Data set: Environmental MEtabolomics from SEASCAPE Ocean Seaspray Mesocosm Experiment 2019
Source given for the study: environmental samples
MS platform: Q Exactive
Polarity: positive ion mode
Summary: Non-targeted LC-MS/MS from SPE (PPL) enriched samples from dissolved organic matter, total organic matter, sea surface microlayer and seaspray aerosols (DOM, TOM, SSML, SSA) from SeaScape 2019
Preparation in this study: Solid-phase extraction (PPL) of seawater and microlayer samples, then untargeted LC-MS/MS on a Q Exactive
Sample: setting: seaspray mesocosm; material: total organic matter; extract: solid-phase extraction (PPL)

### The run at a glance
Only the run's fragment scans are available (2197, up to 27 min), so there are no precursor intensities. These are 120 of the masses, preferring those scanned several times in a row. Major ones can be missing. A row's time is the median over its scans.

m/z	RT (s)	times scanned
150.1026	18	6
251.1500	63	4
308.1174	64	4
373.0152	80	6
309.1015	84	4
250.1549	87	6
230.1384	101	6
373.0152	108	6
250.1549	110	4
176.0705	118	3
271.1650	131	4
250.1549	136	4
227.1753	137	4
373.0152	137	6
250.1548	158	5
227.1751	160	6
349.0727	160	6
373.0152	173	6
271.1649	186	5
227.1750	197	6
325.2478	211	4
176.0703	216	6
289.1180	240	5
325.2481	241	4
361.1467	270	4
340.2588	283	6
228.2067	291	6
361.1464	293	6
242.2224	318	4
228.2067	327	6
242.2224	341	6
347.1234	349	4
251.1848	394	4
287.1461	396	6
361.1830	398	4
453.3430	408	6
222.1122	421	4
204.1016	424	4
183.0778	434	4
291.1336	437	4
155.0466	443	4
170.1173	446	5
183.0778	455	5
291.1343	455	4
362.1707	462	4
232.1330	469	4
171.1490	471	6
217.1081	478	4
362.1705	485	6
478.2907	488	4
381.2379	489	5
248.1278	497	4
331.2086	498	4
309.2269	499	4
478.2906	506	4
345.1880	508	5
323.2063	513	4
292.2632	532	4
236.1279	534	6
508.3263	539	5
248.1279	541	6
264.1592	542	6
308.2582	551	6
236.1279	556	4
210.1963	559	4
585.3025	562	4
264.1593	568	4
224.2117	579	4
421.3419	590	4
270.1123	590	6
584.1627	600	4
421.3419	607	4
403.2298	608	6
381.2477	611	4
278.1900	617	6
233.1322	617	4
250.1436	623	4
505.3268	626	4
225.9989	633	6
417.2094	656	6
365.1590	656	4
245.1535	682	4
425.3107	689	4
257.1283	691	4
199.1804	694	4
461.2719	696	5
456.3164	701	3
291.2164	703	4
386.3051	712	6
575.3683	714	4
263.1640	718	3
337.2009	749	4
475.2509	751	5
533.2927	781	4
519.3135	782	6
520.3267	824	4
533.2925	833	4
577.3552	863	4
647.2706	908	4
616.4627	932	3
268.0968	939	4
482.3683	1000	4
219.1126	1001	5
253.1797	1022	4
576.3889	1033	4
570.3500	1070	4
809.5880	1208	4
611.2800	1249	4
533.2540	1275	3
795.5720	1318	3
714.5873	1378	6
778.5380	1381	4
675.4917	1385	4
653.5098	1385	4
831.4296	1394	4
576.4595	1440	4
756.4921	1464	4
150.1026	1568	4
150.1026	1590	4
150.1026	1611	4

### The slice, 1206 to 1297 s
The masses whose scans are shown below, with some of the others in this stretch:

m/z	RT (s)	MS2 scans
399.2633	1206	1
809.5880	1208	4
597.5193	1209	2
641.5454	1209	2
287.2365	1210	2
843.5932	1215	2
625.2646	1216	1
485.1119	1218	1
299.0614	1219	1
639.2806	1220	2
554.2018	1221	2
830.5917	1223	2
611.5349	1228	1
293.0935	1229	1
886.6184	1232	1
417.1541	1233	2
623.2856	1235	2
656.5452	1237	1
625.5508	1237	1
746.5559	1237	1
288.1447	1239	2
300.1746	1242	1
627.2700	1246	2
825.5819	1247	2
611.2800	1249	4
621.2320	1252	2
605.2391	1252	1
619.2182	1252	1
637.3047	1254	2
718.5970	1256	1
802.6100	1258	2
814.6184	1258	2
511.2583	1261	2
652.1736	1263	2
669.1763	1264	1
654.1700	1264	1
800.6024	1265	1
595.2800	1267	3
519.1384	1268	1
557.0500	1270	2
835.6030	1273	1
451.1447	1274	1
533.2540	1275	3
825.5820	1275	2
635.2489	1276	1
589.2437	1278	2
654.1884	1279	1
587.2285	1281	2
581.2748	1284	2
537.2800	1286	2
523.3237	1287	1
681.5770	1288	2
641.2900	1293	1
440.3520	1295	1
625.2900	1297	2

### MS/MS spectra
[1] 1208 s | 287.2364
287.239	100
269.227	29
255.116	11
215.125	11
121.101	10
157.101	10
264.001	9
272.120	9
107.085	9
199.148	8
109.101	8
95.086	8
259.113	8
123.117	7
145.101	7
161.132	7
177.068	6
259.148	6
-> Ion formula C20H31O+; adduct and structure open. Confidence 1.00.
Peak formulas, by exact mass:
- 287.239 precursor
- 269.227 C20H29+ (loss of H2O)
- 199.148 C15H19+ (loss of C5H12O)
- 161.132 C12H17+
- 157.101 C12H13+
- 145.101 C11H13+
- 123.117 C9H15+
- 121.101 C9H13+
- 109.101 C8H13+
- 107.085 C8H11+
- 95.086 C7H11+

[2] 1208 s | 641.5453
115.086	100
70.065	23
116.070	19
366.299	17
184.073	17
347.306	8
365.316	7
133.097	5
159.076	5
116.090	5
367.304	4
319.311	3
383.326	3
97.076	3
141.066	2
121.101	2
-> C37H73N2O6+; most likely C37H72N2O6 as [M+H]+. No structure assigned. Confidence 0.92. Likely class: Carboxylic acids and derivatives.
Peak formulas, by exact mass:
- 366.299 C22H40NO3+
- 365.316 C22H41N2O2+
- 347.306 C22H39N2O+
- 159.076 C6H11N2O3+
- 133.097 C5H13N2O2+
- 116.070 C5H10NO2+
- 115.086 C5H11N2O+
- 70.065 C4H8N+

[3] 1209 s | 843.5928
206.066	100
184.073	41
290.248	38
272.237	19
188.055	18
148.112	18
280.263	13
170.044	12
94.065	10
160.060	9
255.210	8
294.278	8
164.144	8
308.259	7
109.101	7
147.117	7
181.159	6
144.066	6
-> Small ions: 164.144 C11H18N+, 148.112 C10H14N+, 147.117 C11H15+, 144.066 C6H10NO3+, 109.101 C8H13+, 94.065 C6H8N+.

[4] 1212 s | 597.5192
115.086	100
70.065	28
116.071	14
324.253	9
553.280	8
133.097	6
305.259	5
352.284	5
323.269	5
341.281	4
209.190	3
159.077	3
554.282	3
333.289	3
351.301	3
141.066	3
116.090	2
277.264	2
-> C35H69N2O5+; most likely C35H68N2O5 as [M+H]+. No structure assigned. Confidence 0.98.
Chance of each structure for C35H68N2O5 [M+H]+:
- CCCCCCCCCCCCCCCC(=O)OC(CCCCCCCCCCC)CC(=O)NC(CCCN)C(=O)O (in silico) (0.17)
- CCCCCCCCCCCCCCCC(=O)OC(CCCCCC)CCCCCCC(=O)NC(CCCN)C(=O)O (0.13)
- not listed (0.70)
Peak formulas, by exact mass:
- 352.284 C21H38NO3+
- 324.253 C19H34NO3+
- 323.269 C19H35N2O2+
- 305.259 C19H33N2O+
- 133.097 C5H13N2O2+
- 116.071 C5H10NO2+
- 115.086 C5H11N2O+
- 70.065 C4H8N+

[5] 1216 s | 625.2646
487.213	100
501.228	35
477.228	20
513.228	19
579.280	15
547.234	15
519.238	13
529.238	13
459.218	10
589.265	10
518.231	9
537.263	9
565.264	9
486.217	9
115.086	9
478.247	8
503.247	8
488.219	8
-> C35H37N4O7+; most likely C35H36N4O7 as [M+H]+. No structure assigned. Confidence 0.93. Likely class: Tetrapyrroles and derivatives.
Peak formulas, by exact mass:
- 547.234 C33H31N4O4+ (loss of C2H6O3)
- 518.231 C34H32NO4+
- 486.217 C32H28N3O2+
- 459.218 C30H27N4O+
- 115.086 C5H11N2O+

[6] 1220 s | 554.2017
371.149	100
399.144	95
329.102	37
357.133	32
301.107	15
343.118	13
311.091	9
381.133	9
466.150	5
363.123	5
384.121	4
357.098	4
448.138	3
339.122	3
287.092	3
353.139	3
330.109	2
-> Candidate ion formulas, none certain: C29H32NO10+, score 0.90. Assuming C29H32NO10+: fragments: 466.150 C25H24NO8+, 399.144 C22H23O7+, 381.133 C22H21O6+, 371.149 C21H23O6+, 363.123 C22H19O5+, 357.133 C20H21O6+, 343.118 C19H19O6+, 329.102 C18H17O6+, 311.091 C18H15O5+, 301.107 C17H17O5+.

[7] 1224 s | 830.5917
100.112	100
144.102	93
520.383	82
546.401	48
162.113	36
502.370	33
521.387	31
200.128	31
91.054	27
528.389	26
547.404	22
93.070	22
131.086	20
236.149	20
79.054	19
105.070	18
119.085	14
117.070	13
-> [M+H]+ of DGTS 42:11, C52H79NO7 (rule-based lipid annotation). Sum composition; the individual chains are not resolved.
Peak formulas, by exact mass:
- 528.389 C29H54NO7+
- 236.149 C10H22NO5+
- 200.128 C10H18NO3+
- 162.113 C7H16NO3+
- 144.102 C7H14NO2+
- 131.086 C10H11+
- 119.085 C9H11+
- 117.070 C9H9+
- 105.070 C8H9+
- 100.112 C6H14N+
- 93.070 C7H9+
- 91.054 C7H7+
- 79.054 C6H7+

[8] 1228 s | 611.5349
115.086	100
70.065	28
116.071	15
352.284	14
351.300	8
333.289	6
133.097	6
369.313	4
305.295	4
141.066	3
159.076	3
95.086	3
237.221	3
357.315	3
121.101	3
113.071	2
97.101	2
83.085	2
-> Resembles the [M+H]+ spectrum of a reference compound (CCCCCCCCCCCCCCC(=O)OC(CCCCCCC)CCCCCCC(=O)NC(CCCN)C(=O)O, m/z 597.5201); the precursor differs by +CH2. Formula C36H70N2O5, [M+H]+. The link is tentative.
Peak formulas, by exact mass:
- 352.284 C21H38NO3+
- 351.300 C21H39N2O2+
- 333.289 C21H37N2O+
- 237.221 C16H29O+
- 159.076 C6H11N2O3+
- 141.066 C6H9N2O2+
- 133.097 C5H13N2O2+
- 116.071 C5H10NO2+
- 115.086 C5H11N2O+
- 70.065 C4H8N+

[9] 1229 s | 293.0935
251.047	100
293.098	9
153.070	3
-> C15H18O4P+; most likely C15H17O4P as [M+H]+. No structure assigned. Confidence 0.99. Likely class: Organic phosphoric acids and derivatives.
Chance of each structure for C15H17O4P [M+H]+:
- Isopropyl diphenyl phosphate, CC(C)OP(=O)(Oc1ccccc1)Oc1ccccc1 (0.17)
- not listed (0.83)
Peak formulas, by exact mass:
- 251.047 C12H12O4P+ (loss of C3H6)

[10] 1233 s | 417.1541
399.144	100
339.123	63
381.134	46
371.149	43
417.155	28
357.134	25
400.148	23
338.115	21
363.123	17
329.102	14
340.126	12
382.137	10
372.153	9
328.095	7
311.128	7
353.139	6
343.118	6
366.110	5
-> C22H25O8+; most likely C22H24O8 as [M+H]+. No structure assigned. Confidence 0.98.
Peak formulas, by exact mass:
- 417.155 precursor
- 399.144 C22H23O7+ (loss of H2O)
- 381.134 C22H21O6+ (loss of 2 H2O)
- 371.149 C21H23O6+ (loss of CH2O2)
- 363.123 C22H19O5+ (loss of 3 H2O)
- 357.134 C20H21O6+ (loss of C2H4O2)
- 353.139 C21H21O5+ (loss of CH2O2 + H2O)
- 343.118 C19H19O6+ (loss of C3H6O2)
- 339.123 C20H19O5+ (loss of C2H6O3)
- 338.115 C20H18O5+•
- 329.102 C18H17O6+ (loss of C4H8O2)
- 311.128 C19H19O4+

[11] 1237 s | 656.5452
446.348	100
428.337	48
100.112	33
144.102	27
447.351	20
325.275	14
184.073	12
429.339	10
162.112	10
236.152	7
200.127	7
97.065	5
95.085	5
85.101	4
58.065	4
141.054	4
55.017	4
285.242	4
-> C38H74NO7+; most likely C38H73NO7 as [M+H]+. No structure assigned. Confidence 0.97. Likely class: Glycerolipids.
Chance of each structure for C38H73NO7 [M+H]+:
- CCCCCCCCCCCCCC(=O)OCC(COCC(C[N+](C)(C)C)C(=O)[O-])OC(=O)CCCCCCCCCCCCC (0.16)
- not listed (0.84)
Peak formulas, by exact mass:
- 446.348 C24H48NO6+
- 428.337 C24H46NO5+
- 325.275 C20H37O3+
- 200.127 C10H18NO3+
- 162.112 C7H16NO3+
- 144.102 C7H14NO2+
- 100.112 C6H14N+
- 97.065 C6H9O+
- 95.085 C7H11+
- 85.101 C6H13+
- 58.065 C3H8N+

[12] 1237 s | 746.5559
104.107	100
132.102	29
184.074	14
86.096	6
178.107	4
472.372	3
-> C44H76NO8+; most likely C44H75NO8 as [M+H]+. No structure assigned. Confidence 0.90. Likely class: Glycerolipids.
Peak formulas, by exact mass:
- 178.107 C7H16NO4+
- 132.102 C6H14NO2+
- 104.107 C5H14NO+
- 86.096 C5H12N+

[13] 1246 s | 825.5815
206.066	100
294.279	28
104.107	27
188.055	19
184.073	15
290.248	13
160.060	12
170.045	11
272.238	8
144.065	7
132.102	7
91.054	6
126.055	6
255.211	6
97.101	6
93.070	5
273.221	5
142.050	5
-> Small ions: 170.045 C7H8NO4+, 160.060 C6H10NO4+, 144.065 C6H10NO3+, 142.050 C6H8NO3+, 132.102 C6H14NO2+, 126.055 C6H8NO2+, 104.107 C5H14NO+, 97.101 C7H13+, 93.070 C7H9+, 91.054 C7H7+.

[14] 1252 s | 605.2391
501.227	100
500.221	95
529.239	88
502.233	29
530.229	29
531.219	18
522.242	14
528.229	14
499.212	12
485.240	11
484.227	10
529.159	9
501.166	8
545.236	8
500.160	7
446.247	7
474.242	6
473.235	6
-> Best ion formula, uncertain: C35H33N4O6+.

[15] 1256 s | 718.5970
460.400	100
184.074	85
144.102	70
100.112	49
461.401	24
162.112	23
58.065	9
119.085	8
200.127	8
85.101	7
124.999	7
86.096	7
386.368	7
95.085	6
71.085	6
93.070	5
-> Level 4: C44H80NO6+.
Peak formulas, by exact mass:
- 460.400 C26H54NO5+
- 200.127 C10H18NO3+
- 162.112 C7H16NO3+
- 119.085 C9H11+
- 95.085 C7H11+
- 93.070 C7H9+
- 85.101 C6H13+
- 71.085 C5H11+

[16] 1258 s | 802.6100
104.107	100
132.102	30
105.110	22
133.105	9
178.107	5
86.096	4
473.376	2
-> Best ion formula, uncertain: C48H82NO8+.

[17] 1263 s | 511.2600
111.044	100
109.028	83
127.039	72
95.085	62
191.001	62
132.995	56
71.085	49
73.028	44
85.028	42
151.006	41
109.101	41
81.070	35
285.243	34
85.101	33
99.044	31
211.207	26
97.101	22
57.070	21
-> Small ions: 127.039 C6H7O3+, 111.044 C6H7O2+, 109.101 C8H13+, 109.028 C6H5O2+, 99.044 C5H7O2+, 97.101 C7H13+, 95.085 C7H11+, 85.101 C6H13+, 85.028 C4H5O2+, 81.070 C6H9+, 73.028 C3H5O2+, 71.085 C5H11+, 57.070 C4H9+.

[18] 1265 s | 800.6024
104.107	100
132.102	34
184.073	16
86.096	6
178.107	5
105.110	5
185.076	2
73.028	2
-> Best ion formula, uncertain: C48H82NO8+.
Peak formulas, by exact mass:
- 178.107 C7H16NO4+
- 132.102 C6H14NO2+
- 104.107 C5H14NO+
- 86.096 C5H12N+

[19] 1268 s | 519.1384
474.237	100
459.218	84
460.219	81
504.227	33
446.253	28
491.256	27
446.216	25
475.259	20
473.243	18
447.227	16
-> Reads as siloxane background ion. This scan alone may not settle the call. Confidence 0.93.

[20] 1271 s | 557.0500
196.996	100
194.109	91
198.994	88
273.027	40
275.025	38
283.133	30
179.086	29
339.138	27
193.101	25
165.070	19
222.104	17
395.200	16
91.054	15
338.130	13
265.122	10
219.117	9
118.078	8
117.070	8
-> Small ions: 117.070 C9H9+, 91.054 C7H7+.

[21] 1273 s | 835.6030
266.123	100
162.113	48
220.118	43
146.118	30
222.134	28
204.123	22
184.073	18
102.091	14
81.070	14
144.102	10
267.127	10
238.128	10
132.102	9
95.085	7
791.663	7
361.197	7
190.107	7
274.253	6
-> Small ions: 162.113 C7H16NO3+, 146.118 C7H16NO2+, 144.102 C7H14NO2+, 132.102 C6H14NO2+, 102.091 C5H12NO+, 95.085 C7H11+, 81.070 C6H9+.

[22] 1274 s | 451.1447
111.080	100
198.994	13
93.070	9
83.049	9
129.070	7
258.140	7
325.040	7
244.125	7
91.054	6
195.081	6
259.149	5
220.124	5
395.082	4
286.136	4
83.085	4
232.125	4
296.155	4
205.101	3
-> Candidate ion formulas, none certain: C26H24N2NaO2S+, score 0.10. Small ions: 129.070 C10H9+, 111.080 C7H11O+, 93.070 C7H9+, 91.054 C7H7+, 83.049 C5H7O+.

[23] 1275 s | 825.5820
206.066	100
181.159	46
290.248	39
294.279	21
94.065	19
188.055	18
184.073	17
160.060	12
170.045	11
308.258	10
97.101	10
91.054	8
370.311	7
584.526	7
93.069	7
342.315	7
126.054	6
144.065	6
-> Small ions: 170.045 C7H8NO4+, 160.060 C6H10NO4+, 144.065 C6H10NO3+, 126.054 C6H8NO2+, 97.101 C7H13+, 94.065 C6H8N+, 93.069 C7H9+, 91.054 C7H7+.

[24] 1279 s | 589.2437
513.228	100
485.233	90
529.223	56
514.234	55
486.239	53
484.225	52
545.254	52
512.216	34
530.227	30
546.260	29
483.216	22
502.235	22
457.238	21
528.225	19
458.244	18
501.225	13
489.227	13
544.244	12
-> Losses from the precursor: CO2 to 545.254, C2H4O2 to 529.223.

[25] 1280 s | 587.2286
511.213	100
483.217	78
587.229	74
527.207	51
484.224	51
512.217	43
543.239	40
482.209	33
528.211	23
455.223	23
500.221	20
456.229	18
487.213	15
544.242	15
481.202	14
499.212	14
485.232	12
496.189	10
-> Best ion formula, uncertain: C35H31N4O5+. This scan alone may not settle the call. Confidence 0.73.
Chance of each structure for C35H30N4O5 [M+H]+:
- C=CC1=C(C)c2cc3[nH]c(c(C=CC(=O)O)c3C)c3c4nc(cc5[nH]c(cc1n2)c(C)c5C=C)C(C)=C4C(=O)C3C(=O)OC (0.27)
- not listed (0.73)
Peak formulas, by exact mass:
- 587.229 precursor
- 543.239 C34H31N4O3+ (loss of CO2)
- 527.207 C33H27N4O3+ (loss of C2H4O2)
- 511.213 C33H27N4O2+ (loss of C2H4O3)
- 500.221 C34H30NO3+ (loss of CHN3O2)
- 499.212 C32H27N4O2+ (loss of C3H4O3)
- 487.213 C31H27N4O2+
- 485.232 C32H29N4O+
- 456.229 C31H28N4+•
- 455.223 C31H27N4+

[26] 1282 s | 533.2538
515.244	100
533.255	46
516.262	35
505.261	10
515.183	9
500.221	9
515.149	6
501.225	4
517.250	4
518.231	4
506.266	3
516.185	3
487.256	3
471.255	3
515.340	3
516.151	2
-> Best ion formula, uncertain: C33H33N4O3+. Confidence 0.50.
Chance of each structure for C33H32N4O3 [M+H]+:
- C=CC1=C(C)C2=NC1=CC1=NC(=CC3=C(C)C4=C(O)C5(O)C(=O)CCC6C(=C5C4=N3)NC(=C2)C6C)C(CC)=C1C (0.12)
- C=CC1=C(C)C2=NC1=CC1=NC(=CC3=NC4=C5C6=NC(=C2)C(C)C6CCCC5(O)OC(=O)C4=C3C)C(CC)=C1C (in silico) (0.03)
- not listed (0.85)
Peak formulas, by exact mass:
- 533.255 precursor
- 515.244 C33H31N4O2+ (loss of H2O)

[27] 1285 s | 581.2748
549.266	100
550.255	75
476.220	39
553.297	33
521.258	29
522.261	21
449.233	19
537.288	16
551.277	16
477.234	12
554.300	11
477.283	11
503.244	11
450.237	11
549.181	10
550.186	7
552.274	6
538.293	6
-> Best ion formula, uncertain: C34H37N4O5+. This scan alone may not settle the call.

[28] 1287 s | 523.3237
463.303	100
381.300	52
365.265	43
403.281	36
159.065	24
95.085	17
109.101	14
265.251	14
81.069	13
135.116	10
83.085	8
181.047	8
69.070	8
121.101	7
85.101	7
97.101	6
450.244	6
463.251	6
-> C27H48NaO8+; most likely C27H48O8 as [M+Na]+. No structure assigned. Confidence 0.96.
Peak formulas, by exact mass:
- 463.303 C25H44NaO6+ (loss of C2H4O2)
- 403.281 C23H40NaO4+
- 381.300 C23H41O4+
- 365.265 C20H38NaO4+
- 265.251 C18H33O+
- 181.047 C7H10NaO4+
- 159.065 C7H11O4+
- 135.116 C10H15+
- 121.101 C9H13+
- 109.101 C8H13+
- 97.101 C7H13+
- 95.085 C7H11+
- 85.101 C6H13+
- 83.085 C6H11+
- 81.069 C6H9+
- 69.070 C5H9+

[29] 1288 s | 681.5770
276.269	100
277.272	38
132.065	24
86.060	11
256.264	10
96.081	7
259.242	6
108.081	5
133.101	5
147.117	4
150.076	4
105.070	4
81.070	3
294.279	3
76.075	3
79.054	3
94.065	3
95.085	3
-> Small ions: 132.065 C5H10NO3+, 108.081 C7H10N+, 96.081 C6H10N+, 86.060 C4H8NO+.

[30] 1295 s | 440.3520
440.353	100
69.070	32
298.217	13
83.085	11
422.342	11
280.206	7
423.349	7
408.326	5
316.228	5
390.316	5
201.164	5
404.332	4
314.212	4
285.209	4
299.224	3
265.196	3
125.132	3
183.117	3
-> Ion formula C29H46NO2+; adduct and structure open. Confidence 0.93.
Peak formulas, by exact mass:
- 440.353 precursor
- 423.349 C29H45NO+•
- 422.342 C29H44NO+ (loss of H2O)
- 408.326 C28H42NO+ (loss of CH4O)
- 404.332 C29H42N+ (loss of 2 H2O)
- 390.316 C28H40N+
- 316.228 C20H30NO2+
- 314.212 C20H28NO2+
- 299.224 C20H29NO+•
- 298.217 C20H28NO+
- 285.209 C19H27NO+•
- 280.206 C20H26N+
- 201.164 C15H21+
- 183.117 C14H15+
- 125.132 C9H17+
- 83.085 C6H11+
- 69.070 C5H9+

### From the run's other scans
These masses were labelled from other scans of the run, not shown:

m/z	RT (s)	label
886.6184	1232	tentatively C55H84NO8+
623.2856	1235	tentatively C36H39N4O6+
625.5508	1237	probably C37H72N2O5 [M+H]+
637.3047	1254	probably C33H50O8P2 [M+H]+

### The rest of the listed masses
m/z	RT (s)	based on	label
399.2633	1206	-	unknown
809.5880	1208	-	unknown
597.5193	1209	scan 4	probably C35H68N2O5 [M+H]+
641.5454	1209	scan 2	probably C37H72N2O6 [M+H]+
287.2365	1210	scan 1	C20H31O+
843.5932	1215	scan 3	unknown
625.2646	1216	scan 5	probably C35H36N4O7 [M+H]+
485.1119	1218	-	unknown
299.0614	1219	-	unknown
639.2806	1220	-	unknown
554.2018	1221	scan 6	unknown
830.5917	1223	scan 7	DGTS 42:11, C52H79NO7 [M+H]+
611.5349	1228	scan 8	probably C36H70N2O5 [M+H]+
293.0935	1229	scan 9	probably C15H17O4P [M+H]+
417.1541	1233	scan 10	probably C22H24O8 [M+H]+
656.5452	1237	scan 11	probably C38H73NO7 [M+H]+
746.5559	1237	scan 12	probably C44H75NO8 [M+H]+
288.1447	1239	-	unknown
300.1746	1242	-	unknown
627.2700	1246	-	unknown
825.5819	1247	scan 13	unknown
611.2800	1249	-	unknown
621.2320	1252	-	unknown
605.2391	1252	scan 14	tentatively C35H33N4O6+
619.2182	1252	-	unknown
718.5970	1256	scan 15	C44H80NO6+
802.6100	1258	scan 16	perhaps an isotope peak of C48H82NO8+
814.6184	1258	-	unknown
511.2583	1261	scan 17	unknown
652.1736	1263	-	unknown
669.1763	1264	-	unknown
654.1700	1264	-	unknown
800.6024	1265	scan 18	tentatively C48H82NO8+
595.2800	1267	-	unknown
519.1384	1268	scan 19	probably a siloxane background ion
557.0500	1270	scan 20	unknown
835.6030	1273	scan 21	unknown
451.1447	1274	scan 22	unknown
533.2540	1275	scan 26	tentatively C33H33N4O3+
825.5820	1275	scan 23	unknown
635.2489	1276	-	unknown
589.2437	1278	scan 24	unknown
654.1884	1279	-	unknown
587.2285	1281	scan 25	tentatively C35H31N4O5+
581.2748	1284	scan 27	tentatively C34H37N4O5+
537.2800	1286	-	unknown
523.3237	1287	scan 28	probably C27H48O8 [M+Na]+
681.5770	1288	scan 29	unknown
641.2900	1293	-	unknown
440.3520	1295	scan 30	C29H46NO2+
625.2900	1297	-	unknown